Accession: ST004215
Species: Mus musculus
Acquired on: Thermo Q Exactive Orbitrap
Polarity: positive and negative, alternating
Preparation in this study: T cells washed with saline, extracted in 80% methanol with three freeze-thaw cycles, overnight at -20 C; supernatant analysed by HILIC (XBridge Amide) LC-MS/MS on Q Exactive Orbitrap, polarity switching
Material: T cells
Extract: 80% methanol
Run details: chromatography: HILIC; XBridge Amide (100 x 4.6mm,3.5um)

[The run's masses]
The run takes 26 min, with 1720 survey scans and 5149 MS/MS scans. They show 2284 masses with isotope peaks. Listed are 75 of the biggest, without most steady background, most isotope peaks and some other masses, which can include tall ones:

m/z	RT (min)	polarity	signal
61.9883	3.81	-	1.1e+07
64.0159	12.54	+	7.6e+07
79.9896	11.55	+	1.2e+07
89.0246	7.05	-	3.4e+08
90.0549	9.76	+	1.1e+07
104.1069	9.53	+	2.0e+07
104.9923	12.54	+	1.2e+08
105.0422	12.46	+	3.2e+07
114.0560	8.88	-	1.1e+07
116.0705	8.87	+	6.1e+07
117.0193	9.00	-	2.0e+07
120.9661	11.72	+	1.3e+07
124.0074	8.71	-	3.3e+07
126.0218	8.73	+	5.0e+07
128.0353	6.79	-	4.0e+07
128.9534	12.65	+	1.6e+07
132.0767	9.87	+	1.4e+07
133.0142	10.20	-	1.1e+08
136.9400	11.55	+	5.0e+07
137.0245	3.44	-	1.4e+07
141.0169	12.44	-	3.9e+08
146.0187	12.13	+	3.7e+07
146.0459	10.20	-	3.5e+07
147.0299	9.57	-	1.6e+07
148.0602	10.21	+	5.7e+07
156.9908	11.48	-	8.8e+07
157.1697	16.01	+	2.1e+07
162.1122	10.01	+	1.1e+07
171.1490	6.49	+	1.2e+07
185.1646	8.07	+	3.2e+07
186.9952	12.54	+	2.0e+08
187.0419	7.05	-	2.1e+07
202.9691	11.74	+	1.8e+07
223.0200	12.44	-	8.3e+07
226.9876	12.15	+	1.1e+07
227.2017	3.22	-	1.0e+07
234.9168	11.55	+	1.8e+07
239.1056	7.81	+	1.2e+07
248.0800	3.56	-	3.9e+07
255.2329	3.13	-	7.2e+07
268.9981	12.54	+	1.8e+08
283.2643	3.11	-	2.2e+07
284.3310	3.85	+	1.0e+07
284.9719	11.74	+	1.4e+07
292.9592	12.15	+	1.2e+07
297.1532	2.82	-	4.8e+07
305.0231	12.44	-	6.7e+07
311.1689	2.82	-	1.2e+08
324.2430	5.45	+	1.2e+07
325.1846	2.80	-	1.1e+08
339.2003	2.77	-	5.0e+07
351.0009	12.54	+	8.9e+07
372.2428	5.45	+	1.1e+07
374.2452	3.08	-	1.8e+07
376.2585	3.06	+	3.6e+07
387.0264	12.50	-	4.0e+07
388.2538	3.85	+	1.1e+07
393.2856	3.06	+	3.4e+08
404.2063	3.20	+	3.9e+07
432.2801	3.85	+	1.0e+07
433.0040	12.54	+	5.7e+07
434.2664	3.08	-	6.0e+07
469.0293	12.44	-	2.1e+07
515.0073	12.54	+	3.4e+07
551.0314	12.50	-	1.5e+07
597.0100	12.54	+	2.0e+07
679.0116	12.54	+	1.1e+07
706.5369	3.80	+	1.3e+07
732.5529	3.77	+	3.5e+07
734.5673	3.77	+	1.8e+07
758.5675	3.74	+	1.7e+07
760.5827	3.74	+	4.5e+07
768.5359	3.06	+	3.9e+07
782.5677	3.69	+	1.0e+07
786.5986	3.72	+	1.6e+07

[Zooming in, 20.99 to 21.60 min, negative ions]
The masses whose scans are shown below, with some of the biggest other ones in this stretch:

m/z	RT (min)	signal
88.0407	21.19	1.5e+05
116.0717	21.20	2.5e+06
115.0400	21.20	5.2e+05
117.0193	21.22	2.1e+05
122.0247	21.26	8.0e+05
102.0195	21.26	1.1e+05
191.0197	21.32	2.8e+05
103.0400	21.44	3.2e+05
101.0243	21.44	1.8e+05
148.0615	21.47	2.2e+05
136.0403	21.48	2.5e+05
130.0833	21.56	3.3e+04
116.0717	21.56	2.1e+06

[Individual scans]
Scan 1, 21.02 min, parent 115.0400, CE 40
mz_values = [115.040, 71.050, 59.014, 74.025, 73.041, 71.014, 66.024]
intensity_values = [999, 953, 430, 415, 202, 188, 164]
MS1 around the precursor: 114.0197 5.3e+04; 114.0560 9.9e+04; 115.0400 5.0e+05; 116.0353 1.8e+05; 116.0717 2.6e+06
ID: The ion is C5H7O3-. (p = 1.00).
Peaks:
- 59.014 = C2H3O2- (loss of C3H4O)
- 71.014 = C3H3O2- (loss of C2H4O)
- 71.050 = C4H7O- (loss of CO2)
- 115.040 = precursor

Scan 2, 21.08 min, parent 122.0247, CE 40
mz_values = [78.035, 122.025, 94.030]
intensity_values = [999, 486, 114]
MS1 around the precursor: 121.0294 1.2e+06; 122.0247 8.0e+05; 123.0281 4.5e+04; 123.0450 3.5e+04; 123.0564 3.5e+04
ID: C6H4NO2-; most likely C6H5NO2 as [M-H]-. No structure assigned. (p = 0.99).
Peaks:
- 78.035 = C5H4N- (loss of CO2)
- 94.030 = C5H4NO- (loss of CO)
- 122.025 = precursor
Structure candidates for C6H5NO2 [M-H]-, most likely first:
- nicotinic acid, O=C(O)c1cccnc1 (18%)
- Isonicotinic acid, O=C(O)c1ccncc1 (6%)
- 3,4-didehydro-1,2-dihydropyridine-6-carboxylic acid, O=C(O)C1=CC#CCN1 (4%)
- not listed (72%)

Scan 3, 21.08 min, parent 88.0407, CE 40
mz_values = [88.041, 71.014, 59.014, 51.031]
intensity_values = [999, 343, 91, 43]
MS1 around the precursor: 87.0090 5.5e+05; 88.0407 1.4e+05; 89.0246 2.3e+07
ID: The ion is C3H6NO2-. (p = 0.95).
Peaks:
- 59.014 = C2H3O2- (loss of CH3N)
- 71.014 = C3H3O2- (loss of NH3)
- 88.041 = precursor

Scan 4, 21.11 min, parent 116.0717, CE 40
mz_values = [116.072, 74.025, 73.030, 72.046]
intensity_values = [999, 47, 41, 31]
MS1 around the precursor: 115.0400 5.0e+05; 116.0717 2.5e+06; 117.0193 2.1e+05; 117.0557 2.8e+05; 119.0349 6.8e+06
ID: The ion is C5H10NO2-. (p = 1.00).
Peaks:
- 72.046 = C3H6NO- (loss of C2H4O)
- 73.030 = C3H5O2- (loss of C2H5N)
- 74.025 = C2H4NO2- (loss of C3H6)
- 116.072 = precursor

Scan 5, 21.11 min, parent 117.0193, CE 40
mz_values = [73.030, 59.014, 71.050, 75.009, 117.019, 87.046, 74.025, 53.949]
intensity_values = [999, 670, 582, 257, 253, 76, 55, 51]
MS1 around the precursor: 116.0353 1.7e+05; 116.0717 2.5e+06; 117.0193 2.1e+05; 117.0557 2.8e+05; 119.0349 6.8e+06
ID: The ion is C4H5O4-. (p = 1.00).
Peaks:
- 59.014 = C2H3O2- (loss of C2H2O2)
- 73.030 = C3H5O2- (loss of CO2)
- 75.009 = C2H3O3- (loss of C2H2O)
- 117.019 = precursor

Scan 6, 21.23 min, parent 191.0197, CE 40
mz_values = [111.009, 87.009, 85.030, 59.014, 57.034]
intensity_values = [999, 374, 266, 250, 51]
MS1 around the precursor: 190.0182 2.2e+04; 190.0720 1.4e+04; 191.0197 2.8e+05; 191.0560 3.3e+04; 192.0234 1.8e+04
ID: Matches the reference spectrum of Citric acid. Formula C6H8O7, ion [M-H]-, structure O=C(O)CC(O)(CC(=O)O)C(=O)O. No standard was run, so an isomer is possible.
Peaks:
- 57.034 = C3H5O-
- 59.014 = C2H3O2- acetate or sugar cross-ring ion
- 85.030 = C4H5O2-
- 87.009 = C3H3O3-
- 111.009 = C5H3O3- (loss of CH4O4)

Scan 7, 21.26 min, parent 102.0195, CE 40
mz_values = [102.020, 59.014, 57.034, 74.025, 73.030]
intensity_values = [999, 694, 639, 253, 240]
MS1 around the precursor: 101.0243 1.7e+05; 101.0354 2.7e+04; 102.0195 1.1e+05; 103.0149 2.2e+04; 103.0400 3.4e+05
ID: C3H4NO3-; most likely C3H5NO3 as [M-H]-. No structure assigned. (p = 0.97).
Peaks:
- 59.014 = C2H3O2- (loss of HNCO)
- 74.025 = C2H4NO2- (loss of CO)
- 102.020 = precursor

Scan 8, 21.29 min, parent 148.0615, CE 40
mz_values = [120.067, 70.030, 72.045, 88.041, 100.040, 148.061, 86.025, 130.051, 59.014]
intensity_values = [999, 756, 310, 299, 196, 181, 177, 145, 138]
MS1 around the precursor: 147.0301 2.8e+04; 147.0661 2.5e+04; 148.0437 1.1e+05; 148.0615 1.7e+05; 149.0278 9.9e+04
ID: The ion is C5H10NO4-. (p = 1.00).
Peaks:
- 59.014 = C2H3O2- (loss of C3H7NO2)
- 70.030 = C3H4NO- (loss of C2H6O3)
- 72.045 = C3H6NO- (loss of C2H4O3)
- 86.025 = C3H4NO2- (loss of C2H6O2)
- 88.041 = C3H6NO2- (loss of C2H4O2)
- 100.040 = C4H6NO2- (loss of CH4O2)
- 120.067 = C4H10NO3- (loss of CO)
- 130.051 = C5H8NO3- (loss of H2O)
- 148.061 = precursor

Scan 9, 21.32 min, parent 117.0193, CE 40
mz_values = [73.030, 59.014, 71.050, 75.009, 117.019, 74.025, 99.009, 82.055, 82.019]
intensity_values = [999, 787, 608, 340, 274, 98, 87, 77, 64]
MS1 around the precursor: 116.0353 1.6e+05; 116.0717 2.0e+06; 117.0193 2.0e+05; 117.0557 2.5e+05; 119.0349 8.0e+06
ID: The ion is C4H5O4-. (p = 1.00).
Peaks:
- 59.014 = C2H3O2- (loss of C2H2O2)
- 73.030 = C3H5O2- (loss of CO2)
- 75.009 = C2H3O3- (loss of C2H2O)
- 99.009 = C4H3O3- (loss of H2O)
- 117.019 = precursor

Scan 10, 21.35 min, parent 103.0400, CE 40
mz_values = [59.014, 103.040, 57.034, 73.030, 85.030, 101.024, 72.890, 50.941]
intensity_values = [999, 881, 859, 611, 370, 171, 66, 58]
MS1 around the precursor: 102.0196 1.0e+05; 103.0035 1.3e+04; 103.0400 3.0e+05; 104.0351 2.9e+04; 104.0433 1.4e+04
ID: The ion is C4H7O3-. (p = 1.00).
Peaks:
- 57.034 = C3H5O- (loss of CH2O2)
- 59.014 = C2H3O2- (loss of C2H4O)
- 73.030 = C3H5O2- (loss of CH2O)
- 85.030 = C4H5O2- (loss of H2O)
- 103.040 = precursor

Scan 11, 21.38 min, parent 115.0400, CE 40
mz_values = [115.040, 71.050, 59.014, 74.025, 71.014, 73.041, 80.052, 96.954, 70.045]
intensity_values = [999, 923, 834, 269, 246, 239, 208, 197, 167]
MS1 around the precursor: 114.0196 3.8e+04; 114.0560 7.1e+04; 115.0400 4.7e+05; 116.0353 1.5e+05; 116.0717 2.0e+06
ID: The ion is C5H7O3-. (p = 1.00).
Peaks:
- 59.014 = C2H3O2- (loss of C3H4O)
- 71.014 = C3H3O2- (loss of C2H4O)
- 71.050 = C4H7O- (loss of CO2)
- 115.040 = precursor

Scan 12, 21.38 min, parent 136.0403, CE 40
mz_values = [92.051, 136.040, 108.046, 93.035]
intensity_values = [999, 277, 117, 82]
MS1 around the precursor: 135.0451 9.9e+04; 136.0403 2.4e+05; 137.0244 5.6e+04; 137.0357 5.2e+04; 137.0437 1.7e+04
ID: C7H6NO2-; most likely C7H7NO2 as [M-H]-. No structure assigned. (p = 0.98).
Peaks:
- 92.051 = C6H6N- (loss of CO2)
- 93.035 = C6H5O- (loss of HNCO)
- 108.046 = C6H6NO- (loss of CO)
- 136.040 = precursor
Structure candidates for C7H7NO2 [M-H]-, most likely first:
- 2-Aminobenzoic acid, Nc1ccccc1C(=O)O (5%)
- N-hydroxy-N-phenylformamide, O=CN(O)c1ccccc1 (3%)
- 4-aminobenzoic acid, Nc1ccc(C(=O)O)cc1 (3%)
- not listed (89%)

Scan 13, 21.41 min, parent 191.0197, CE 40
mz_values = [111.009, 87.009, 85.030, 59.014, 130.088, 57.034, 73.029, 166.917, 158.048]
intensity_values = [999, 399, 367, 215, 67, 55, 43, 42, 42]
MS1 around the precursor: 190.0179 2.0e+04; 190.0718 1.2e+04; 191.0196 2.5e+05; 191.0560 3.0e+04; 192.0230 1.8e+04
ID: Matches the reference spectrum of Citric acid. Formula C6H8O7, ion [M-H]-, structure O=C(O)CC(O)(CC(=O)O)C(=O)O.
Peaks:
- 57.034 = C3H5O-
- 59.014 = C2H3O2- acetate or sugar cross-ring ion
- 85.030 = C4H5O2-
- 87.009 = C3H3O3-
- 111.009 = C5H3O3- (loss of CH4O4)

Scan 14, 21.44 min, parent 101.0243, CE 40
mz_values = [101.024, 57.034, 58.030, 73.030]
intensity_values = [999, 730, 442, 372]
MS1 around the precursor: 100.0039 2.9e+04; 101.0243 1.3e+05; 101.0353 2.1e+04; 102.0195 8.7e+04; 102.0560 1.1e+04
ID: C4H5O3-; most likely C4H6O3 as [M-H]-. No structure assigned. (p = 0.99).
Peaks:
- 57.034 = C3H5O- (loss of CO2)
- 73.030 = C3H5O2- (loss of CO)
- 101.024 = precursor
Structure candidates for C4H6O3 [M-H]-, most likely first:
- 2-Oxobutyric acid, CCC(=O)C(=O)O (26%)
- Methylmalonic acid semialdehyde, CC(C=O)C(=O)O (7%)
- not listed (67%)

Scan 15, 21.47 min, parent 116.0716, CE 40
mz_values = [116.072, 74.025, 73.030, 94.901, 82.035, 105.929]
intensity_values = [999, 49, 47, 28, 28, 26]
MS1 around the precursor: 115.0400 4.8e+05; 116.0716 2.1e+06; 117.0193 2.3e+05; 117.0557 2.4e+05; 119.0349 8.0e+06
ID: The ion is C5H10NO2-. (p = 0.99).
Peaks:
- 73.030 = C3H5O2- (loss of C2H5N)
- 74.025 = C2H4NO2- (loss of C3H6)
- 116.072 = precursor

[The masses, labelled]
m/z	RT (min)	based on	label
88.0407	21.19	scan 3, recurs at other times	C3H6NO2- (perhaps background, or a peak's tail)
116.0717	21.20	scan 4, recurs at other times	C5H10NO2- (perhaps background, or a peak's tail)
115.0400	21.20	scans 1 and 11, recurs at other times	C5H7O3- (perhaps background, or a peak's tail)
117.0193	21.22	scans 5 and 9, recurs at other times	C4H5O4- (perhaps background, or a peak's tail)
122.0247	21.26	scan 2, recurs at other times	probably C6H5NO2 [M-H]- (perhaps background, or a peak's tail)
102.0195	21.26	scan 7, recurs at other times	probably C3H5NO3 [M-H]- (perhaps background, or a peak's tail)
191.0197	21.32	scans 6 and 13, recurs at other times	putatively Citric acid, C6H8O7 [M-H]- (perhaps background, or a peak's tail)
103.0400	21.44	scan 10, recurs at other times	C4H7O3- (perhaps background, or a peak's tail)
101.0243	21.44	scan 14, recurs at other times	probably C4H6O3 [M-H]- (perhaps background, or a peak's tail)
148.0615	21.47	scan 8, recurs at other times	C5H10NO4- (perhaps background, or a peak's tail)
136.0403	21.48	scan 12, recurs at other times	probably C7H7NO2 [M-H]- (perhaps background, or a peak's tail)
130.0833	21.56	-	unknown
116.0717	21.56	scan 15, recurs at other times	C5H10NO2- (perhaps background, or a peak's tail)